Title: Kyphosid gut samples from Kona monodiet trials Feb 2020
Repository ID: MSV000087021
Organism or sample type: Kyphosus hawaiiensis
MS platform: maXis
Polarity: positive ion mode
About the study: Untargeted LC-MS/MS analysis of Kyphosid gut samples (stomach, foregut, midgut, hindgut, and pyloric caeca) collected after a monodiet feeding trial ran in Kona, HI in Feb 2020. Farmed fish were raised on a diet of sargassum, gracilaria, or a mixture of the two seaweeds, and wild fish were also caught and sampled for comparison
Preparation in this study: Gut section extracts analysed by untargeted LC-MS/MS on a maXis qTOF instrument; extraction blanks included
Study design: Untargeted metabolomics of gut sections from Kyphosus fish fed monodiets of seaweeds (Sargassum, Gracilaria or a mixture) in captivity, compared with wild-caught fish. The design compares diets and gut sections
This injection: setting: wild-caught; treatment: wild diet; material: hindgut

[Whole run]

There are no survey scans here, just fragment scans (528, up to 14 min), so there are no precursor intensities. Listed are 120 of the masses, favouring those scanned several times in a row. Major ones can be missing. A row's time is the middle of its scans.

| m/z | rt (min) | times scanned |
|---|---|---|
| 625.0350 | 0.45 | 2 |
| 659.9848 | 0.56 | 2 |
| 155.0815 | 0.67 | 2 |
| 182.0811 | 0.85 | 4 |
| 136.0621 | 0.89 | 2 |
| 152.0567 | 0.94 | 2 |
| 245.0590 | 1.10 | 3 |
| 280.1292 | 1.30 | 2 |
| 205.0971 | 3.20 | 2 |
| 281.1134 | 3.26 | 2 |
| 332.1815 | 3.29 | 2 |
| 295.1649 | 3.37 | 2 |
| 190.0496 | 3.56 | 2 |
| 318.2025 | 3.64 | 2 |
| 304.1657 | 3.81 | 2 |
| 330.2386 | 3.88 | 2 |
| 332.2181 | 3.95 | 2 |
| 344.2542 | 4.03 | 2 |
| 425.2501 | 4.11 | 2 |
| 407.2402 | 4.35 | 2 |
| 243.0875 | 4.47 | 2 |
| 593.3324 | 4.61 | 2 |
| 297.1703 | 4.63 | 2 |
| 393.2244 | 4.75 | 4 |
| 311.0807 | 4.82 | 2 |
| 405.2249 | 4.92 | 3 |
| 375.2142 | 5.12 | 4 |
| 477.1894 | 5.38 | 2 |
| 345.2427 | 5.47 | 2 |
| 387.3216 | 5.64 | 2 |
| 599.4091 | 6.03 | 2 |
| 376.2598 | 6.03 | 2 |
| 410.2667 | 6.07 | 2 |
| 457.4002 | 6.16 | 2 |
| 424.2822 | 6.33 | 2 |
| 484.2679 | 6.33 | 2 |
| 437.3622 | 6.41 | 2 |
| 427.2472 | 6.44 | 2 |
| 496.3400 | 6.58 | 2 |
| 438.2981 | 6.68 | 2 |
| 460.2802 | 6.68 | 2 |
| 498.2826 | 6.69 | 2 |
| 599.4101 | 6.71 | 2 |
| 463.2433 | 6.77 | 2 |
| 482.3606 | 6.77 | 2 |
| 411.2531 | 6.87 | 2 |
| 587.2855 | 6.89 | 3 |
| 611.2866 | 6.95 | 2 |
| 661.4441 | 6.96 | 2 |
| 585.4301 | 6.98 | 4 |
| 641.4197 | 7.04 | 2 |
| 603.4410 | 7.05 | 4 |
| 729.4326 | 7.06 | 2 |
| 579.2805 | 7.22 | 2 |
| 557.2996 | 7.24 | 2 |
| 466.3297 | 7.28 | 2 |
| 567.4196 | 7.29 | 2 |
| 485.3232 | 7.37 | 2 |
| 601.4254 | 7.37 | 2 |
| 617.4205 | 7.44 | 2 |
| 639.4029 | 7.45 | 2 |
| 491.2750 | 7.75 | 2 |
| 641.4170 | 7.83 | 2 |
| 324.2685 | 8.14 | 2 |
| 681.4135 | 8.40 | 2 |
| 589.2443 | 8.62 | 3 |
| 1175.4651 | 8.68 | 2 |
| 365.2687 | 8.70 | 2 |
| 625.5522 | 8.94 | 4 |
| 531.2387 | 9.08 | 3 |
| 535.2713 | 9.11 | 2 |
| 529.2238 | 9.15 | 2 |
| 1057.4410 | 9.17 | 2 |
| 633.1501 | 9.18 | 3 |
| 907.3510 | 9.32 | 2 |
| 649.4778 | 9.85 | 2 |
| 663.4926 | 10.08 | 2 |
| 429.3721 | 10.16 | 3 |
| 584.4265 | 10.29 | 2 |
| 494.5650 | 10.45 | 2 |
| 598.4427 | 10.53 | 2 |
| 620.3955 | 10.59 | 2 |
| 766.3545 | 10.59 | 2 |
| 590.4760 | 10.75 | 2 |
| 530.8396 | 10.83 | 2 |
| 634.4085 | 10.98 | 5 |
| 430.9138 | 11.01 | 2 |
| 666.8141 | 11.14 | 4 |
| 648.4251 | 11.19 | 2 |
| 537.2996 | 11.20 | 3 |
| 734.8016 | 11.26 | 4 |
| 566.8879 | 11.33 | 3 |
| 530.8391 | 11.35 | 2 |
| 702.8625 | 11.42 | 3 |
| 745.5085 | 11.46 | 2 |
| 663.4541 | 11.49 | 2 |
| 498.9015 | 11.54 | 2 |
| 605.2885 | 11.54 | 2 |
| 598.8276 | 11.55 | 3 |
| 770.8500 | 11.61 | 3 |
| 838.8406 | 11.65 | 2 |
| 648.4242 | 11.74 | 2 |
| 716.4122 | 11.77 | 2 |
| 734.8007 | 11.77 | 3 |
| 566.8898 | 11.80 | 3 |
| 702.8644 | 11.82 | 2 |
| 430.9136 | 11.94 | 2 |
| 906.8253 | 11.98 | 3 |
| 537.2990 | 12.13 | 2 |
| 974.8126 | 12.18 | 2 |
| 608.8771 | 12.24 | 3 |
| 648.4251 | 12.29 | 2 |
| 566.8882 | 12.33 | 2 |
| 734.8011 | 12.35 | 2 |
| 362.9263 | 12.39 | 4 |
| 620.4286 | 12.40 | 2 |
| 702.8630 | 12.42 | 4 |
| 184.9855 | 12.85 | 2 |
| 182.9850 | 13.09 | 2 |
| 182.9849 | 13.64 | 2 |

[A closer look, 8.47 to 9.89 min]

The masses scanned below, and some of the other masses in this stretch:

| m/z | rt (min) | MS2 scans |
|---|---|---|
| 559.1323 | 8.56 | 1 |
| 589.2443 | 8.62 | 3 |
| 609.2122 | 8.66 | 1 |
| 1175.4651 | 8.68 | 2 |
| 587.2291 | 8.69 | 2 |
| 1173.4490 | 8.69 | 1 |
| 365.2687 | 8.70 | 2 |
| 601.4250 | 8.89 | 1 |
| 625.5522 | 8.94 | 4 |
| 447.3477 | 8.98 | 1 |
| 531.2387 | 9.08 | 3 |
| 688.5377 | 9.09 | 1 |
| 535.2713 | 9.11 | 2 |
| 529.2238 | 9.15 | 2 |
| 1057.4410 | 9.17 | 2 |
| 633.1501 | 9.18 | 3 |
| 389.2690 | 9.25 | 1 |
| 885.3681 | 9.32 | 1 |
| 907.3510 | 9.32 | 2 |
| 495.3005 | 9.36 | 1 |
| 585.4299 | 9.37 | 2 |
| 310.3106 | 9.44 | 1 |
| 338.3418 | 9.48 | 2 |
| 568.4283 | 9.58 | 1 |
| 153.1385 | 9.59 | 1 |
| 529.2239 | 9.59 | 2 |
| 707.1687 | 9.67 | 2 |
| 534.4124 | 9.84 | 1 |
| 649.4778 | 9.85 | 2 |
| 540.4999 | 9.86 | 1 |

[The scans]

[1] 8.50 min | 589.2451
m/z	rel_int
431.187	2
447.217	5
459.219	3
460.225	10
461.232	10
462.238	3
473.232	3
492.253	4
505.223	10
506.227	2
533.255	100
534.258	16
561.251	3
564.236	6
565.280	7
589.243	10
Tentative composition C35H33N4O5+. A better scan would help confirm this.
Structure candidates for C35H32N4O5 [M+H]+, most likely first: C=Cc1c(C)c2cc3nc(c4c5[nH]c(cc6nc(cc1[nH]2)C(C)=C6CC)c(C)c5C(=O)C4C(=O)OC)C(C=CC(=O)O)=C3C: 0.24; other: 0.76
Annotated peaks: 505.223 = C31H29N4O3+; 533.255 = C33H33N4O3+; 589.243 = C35H33N4O5+ precursor

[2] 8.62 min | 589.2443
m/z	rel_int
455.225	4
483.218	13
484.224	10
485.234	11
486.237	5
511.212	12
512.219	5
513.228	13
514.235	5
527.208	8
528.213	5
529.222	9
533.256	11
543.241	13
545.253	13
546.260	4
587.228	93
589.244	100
Tentative composition C35H33N4O5+.

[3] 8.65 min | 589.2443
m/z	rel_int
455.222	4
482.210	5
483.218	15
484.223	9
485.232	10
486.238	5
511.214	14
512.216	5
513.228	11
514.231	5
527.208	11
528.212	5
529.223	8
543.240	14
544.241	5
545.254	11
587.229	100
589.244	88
Tentative composition C35H33N4O5+.

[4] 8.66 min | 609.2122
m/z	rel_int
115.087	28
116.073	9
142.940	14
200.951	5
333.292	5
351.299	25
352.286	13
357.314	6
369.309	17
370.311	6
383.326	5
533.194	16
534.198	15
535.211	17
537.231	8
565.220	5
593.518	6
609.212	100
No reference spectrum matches. No confident formula. By mass alone: 115.087 C5H11N2O+.

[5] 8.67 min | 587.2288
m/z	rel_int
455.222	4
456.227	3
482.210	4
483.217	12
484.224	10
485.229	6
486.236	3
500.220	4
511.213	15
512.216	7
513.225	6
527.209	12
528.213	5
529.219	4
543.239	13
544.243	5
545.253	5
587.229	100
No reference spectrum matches. No confident formula. Mass differences fit CO2 to 543.239, C2H4O2 to 527.209.

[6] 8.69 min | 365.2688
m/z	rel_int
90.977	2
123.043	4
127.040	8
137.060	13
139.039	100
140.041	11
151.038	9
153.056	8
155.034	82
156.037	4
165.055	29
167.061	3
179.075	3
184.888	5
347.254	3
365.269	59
[M+H]+ of C22H36O4; a weak lead is 1-(2,4,6-trihydroxyphenyl)hexadecan-1-one, CCCCCCCCCCCCCCCC(=O)c1c(O)cc(O)cc1O or something close to it.
Structure candidates for C22H36O4 [M+H]+, most likely first: 1-(2,4,6-trihydroxyphenyl)hexadecan-1-one, CCCCCCCCCCCCCCCC(=O)c1c(O)cc(O)cc1O: 0.33; 1-(2,3,4-trihydroxyphenyl)hexadecan-1-one, CCCCCCCCCCCCCCCC(=O)c1ccc(O)c(O)c1O: 0.19; other: 0.48
Annotated peaks: 127.040 = C6H7O3+; 137.060 = C8H9O2+; 139.039 = C7H7O3+; 155.034 = C7H7O4+; 165.055 = C9H9O3+; 365.269 = C22H37O4+ precursor

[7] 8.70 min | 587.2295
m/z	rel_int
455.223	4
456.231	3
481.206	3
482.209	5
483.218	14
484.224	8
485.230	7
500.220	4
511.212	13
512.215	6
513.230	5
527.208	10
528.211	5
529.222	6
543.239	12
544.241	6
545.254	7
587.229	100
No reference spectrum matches. No confident formula. Mass differences fit CO2 to 543.239, C2H2O3 to 513.230.

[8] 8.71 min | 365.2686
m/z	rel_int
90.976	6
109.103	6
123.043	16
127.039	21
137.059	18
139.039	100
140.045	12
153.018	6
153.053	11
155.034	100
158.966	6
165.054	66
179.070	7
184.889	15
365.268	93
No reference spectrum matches. No confident formula. By mass alone: 155.034 C7H7O4+, 139.039 C7H7O3+, 127.039 C6H7O3+.

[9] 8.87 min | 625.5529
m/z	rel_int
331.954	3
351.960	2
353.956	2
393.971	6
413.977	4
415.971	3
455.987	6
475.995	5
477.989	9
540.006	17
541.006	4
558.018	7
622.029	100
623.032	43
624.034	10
Ion formula C37H73N2O5+; adduct and structure open. Much of the strong signal is not assigned to this ion.

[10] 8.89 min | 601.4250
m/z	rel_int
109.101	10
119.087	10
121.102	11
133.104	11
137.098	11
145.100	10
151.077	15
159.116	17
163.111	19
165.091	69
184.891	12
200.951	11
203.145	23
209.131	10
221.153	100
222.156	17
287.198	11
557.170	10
Tentative composition C40H57O4+. A better scan would help confirm this.

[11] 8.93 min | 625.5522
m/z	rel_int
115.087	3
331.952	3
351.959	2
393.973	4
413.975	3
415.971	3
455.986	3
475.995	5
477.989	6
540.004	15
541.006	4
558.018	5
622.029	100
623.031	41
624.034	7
Ion formula C37H73N2O5+; adduct and structure open. Much of the strong signal is not assigned to this ion.

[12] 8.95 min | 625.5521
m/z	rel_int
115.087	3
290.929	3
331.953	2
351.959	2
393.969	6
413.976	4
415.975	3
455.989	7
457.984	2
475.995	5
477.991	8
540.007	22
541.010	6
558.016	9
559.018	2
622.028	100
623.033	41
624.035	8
Ion formula C37H73N2O5+; adduct and structure open. Much of the strong signal is not assigned to this ion.

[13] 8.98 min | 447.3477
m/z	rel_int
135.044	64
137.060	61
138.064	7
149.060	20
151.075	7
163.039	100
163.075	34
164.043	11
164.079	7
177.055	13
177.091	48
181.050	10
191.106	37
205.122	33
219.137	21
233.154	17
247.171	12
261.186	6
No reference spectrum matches. Tentative formulas, best first: C28H47O4+ 0.70. Assuming C28H47O4+: peaks explained: 233.154 C15H21O2+, 191.106 C12H15O2+, 181.050 C9H9O4+, 177.091 C11H13O2+, 177.055 C10H9O3+, 163.075 C10H11O2+, 163.039 C9H7O3+, 151.075 C9H11O2+, 149.060 C9H9O2+, 137.060 C8H9O2+, 135.044 C8H7O2+.

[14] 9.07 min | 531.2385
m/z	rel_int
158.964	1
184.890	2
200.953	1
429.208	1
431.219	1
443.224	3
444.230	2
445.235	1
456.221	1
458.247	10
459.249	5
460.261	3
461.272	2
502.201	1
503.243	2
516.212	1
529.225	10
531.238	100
Tentative composition C33H31N4O3+.

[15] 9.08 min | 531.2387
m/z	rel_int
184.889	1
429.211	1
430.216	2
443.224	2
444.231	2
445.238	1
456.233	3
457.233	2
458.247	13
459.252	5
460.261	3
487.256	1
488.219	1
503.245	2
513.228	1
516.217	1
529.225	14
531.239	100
Tentative composition C33H31N4O3+.

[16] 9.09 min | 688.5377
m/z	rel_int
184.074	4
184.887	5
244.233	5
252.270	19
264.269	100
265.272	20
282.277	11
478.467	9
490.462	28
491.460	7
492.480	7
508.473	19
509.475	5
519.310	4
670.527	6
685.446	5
A weak lead: HexCer 32:1;O3, C38H73NO9, [M+H]+.
Annotated peaks: 264.269 = C18H34N+; 490.462 = C32H60NO2+; 492.480 = C32H62NO2+; 508.473 = C32H62NO3+; 670.527 = C38H72NO8+

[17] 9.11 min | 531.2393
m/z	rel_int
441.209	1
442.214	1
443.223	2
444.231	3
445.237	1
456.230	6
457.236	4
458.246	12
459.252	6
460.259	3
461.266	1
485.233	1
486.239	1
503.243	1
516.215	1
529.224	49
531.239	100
Tentative composition C33H31N4O3+.

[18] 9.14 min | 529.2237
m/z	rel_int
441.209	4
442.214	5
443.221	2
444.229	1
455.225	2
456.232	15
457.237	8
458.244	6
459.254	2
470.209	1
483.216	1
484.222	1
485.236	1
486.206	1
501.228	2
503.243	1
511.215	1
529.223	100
The ion is best explained as C24H31FN8O3P+.
Annotated peaks: 470.209 = C22H29N7O3P+; 484.222 = C23H31N7O3P+; 529.223 = C24H31FN8O3P+ precursor

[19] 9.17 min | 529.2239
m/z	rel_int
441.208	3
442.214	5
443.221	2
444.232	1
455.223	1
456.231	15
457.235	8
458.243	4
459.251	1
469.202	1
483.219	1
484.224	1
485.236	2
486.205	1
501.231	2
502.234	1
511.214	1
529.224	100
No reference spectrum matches. Tentative formulas, best first: C28H34N4NaO3S+ 0.11. Mass differences fit CO to 501.231, CO2 to 485.236.

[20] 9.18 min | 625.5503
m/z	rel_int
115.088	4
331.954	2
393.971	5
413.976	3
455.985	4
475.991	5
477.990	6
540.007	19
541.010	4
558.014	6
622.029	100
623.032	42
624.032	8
Ion formula C37H73N2O5+; adduct and structure open. Much of the strong signal is not assigned to this ion.

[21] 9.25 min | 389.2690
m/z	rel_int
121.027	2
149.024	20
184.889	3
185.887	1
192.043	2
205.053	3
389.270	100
Tentative composition C24H37O4+.
Structure candidates for C24H36O4 [M+H]+, most likely first: 2-hexadec-15-enoxycarbonylbenzoic acid, C=CCCCCCCCCCCCCCCOC(=O)c1ccccc1C(=O)O: 0.04; 2-[(E)-hexadec-8-enoxy]carbonylbenzoic acid, CCCCCCCC=CCCCCCCCOC(=O)c1ccccc1C(=O)O: 0.03; 2-[(E)-hexadec-1-enoxy]carbonylbenzoic acid, CCCCCCCCCCCCCCC=COC(=O)c1ccccc1C(=O)O: 0.03; other: 0.90
Annotated peaks: 149.024 = C8H5O3+; 192.043 = C10H8O4+•; 389.270 = C24H37O4+ precursor

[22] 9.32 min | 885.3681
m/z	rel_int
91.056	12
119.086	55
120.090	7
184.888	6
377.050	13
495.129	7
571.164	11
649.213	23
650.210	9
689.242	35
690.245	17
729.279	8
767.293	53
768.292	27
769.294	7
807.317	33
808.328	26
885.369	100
[M+H]+ of C53H58O8P2; best candidate, uncertain: CC(C)(c1ccccc1)c1ccc(OP2(=O)OCC3(CO2)COP(=O)(Oc2ccc(C(C)(C)c4ccccc4)cc2C(C)(C)c2ccccc2)OC3)c(C(C)(C)c2ccccc2)c1.
Structure candidates for C53H58O8P2 [M+H]+, most likely first: CC(C)(c1ccccc1)c1ccc(OP2(=O)OCC3(CO2)COP(=O)(Oc2ccc(C(C)(C)c4ccccc4)cc2C(C)(C)c2ccccc2)OC3)c(C(C)(C)c2ccccc2)c1: 0.55; other: 0.45
Annotated peaks: 119.086 = C9H11+; 377.050 = C21H15O3P2+; 495.129 = C30H25O3P2+; 571.164 = C29H33O8P2+; 649.213 = C35H39O8P2+; 689.242 = C38H43O8P2+; 768.292 = C51H46O3P2+•; 808.328 = C47H54O8P2+•; 885.369 = C53H59O8P2+ precursor

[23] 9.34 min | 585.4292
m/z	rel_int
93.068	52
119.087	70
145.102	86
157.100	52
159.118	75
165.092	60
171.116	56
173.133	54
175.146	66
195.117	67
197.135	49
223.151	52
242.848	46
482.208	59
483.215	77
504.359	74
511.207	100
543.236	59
Tentative composition C40H57O3+.

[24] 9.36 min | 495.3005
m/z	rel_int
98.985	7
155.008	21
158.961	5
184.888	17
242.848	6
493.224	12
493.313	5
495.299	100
Tentative composition C33H39N2O2+. A better scan would help confirm this.

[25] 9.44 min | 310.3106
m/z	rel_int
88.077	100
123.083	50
Ion formula C20H40NO+; adduct and structure open. A better scan would help confirm this.
Annotated peaks: 88.077 = C4H10NO+

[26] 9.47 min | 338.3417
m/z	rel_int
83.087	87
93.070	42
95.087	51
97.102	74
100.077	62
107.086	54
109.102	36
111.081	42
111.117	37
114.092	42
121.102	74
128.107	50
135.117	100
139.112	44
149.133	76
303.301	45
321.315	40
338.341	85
A weak lead: FA 22:1 amide, C22H43NO, [M+H]+.
Annotated peaks: 93.070 = C7H9+; 100.077 = C5H10NO+; 107.086 = C8H11+; 109.102 = C8H13+; 111.081 = C7H11O+; 111.117 = C8H15+; 114.092 = C6H12NO+; 121.102 = C9H13+; 128.107 = C7H14NO+; 135.117 = C10H15+; 139.112 = C9H15O+; 149.133 = C11H17+; 321.315 = C22H41O+; 338.341 = C22H44NO+ precursor

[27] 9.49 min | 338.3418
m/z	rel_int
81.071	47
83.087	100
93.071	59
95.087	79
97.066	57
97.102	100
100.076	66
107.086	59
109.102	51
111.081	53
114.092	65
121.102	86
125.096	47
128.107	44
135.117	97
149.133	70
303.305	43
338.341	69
Ion C22H44NO+, likely [M+H]+ of C22H43NO; structure open.
Annotated peaks: 93.071 = C7H9+; 97.066 = C6H9O+; 97.102 = C7H13+; 100.076 = C5H10NO+; 107.086 = C8H11+; 109.102 = C8H13+; 111.081 = C7H11O+; 114.092 = C6H12NO+; 121.102 = C9H13+; 125.096 = C8H13O+; 128.107 = C7H14NO+; 135.117 = C10H15+; 149.133 = C11H17+; 303.305 = C22H39+; 338.341 = C22H44NO+ precursor

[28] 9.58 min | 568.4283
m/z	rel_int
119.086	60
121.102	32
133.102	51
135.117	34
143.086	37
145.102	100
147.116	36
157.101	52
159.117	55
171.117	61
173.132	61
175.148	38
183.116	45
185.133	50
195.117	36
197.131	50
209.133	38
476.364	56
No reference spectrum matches. No confident formula. By mass alone: 171.117 C13H15+, 159.117 C12H15+, 157.101 C12H13+, 145.102 C11H13+, 143.086 C11H11+, 135.117 C10H15+, 133.102 C10H13+, 121.102 C9H13+, 119.086 C9H11+.

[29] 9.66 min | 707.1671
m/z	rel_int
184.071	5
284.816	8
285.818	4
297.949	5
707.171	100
Reads as siloxane background ion. A better scan would help confirm this.

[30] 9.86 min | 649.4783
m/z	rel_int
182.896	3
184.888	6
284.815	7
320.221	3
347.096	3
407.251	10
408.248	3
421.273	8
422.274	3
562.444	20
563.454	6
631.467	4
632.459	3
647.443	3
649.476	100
Ion C35H66N2NaO7+, likely [M+Na]+ of C35H66N2O7; structure open.

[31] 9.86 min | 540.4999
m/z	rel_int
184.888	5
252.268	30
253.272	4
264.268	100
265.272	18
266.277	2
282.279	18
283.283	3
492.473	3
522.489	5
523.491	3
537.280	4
Ion formula C33H66NO4+; adduct and structure open.
Annotated peaks: 252.268 = C17H34N+; 264.268 = C18H34N+; 282.279 = C18H36NO+; 522.489 = C33H64NO3+

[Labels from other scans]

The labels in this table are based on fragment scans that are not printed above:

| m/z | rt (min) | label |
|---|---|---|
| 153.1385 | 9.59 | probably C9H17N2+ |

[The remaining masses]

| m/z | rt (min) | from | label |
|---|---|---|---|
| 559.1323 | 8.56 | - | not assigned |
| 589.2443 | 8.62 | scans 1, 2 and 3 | tentatively C35H33N4O5+ |
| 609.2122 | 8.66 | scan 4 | not assigned |
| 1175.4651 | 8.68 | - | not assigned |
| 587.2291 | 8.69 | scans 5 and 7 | not assigned |
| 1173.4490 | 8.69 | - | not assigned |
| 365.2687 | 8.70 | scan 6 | tentatively 1-(2,4,6-trihydroxyphenyl)hexadecan-1-one or an isomer, C22H36O4 [M+H]+ |
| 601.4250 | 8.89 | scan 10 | tentatively C40H57O4+ |
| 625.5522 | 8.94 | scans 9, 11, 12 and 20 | probably C37H73N2O5+ (the spectrum may be mixed) |
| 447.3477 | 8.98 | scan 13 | not assigned |
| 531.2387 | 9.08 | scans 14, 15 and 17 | tentatively C33H31N4O3+ |
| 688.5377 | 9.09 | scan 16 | tentatively HexCer 32:1;O3, C38H73NO9 [M+H]+ |
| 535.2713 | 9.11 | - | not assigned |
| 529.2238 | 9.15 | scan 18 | C24H31FN8O3P+ |
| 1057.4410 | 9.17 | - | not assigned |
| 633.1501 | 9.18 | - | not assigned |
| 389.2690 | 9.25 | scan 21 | tentatively C24H37O4+ |
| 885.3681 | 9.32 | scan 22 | tentatively CC(C)(c1ccccc1)c1ccc(OP2(=O)OCC3(CO2)COP(=O)(Oc2ccc(C(C)(C)c4ccccc4)cc2C(C)(C)c2ccccc2)OC3)c(C(C)(C)c2ccccc2)c1, C53H58O8P2 [M+H]+, usually a lab contaminant |
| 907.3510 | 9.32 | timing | probably [M+Na]+ of the molecule that gives 885.3681 (C53H58O8P2), usually a lab contaminant |
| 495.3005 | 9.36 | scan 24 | tentatively C33H39N2O2+ |
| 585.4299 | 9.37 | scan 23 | tentatively C40H57O3+ |
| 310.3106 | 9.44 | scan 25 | probably C20H40NO+ |
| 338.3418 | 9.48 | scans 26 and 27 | tentatively FA 22:1 amide, C22H43NO [M+H]+, usually a lab contaminant |
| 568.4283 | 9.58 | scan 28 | not assigned |
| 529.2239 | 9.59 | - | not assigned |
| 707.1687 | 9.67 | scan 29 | probably a siloxane background ion |
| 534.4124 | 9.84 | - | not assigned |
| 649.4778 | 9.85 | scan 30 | probably C35H66N2O7 [M+Na]+ |
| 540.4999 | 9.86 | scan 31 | C33H66NO4+ |

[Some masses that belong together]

- At 9.32 min, 2 masses probably come from one molecule, tentatively CC(C)(c1ccccc1)c1ccc(OP2(=O)OCC3(CO2)COP(=O)(Oc2ccc(C(C)(C)c4ccccc4)cc2C(C)(C)c2ccccc2)OC3)c(C(C)(C)c2ccccc2)c1 (C53H58O8P2), usually a lab contaminant: 885.3681 [M+H]+ and 907.3510 [M+Na]+.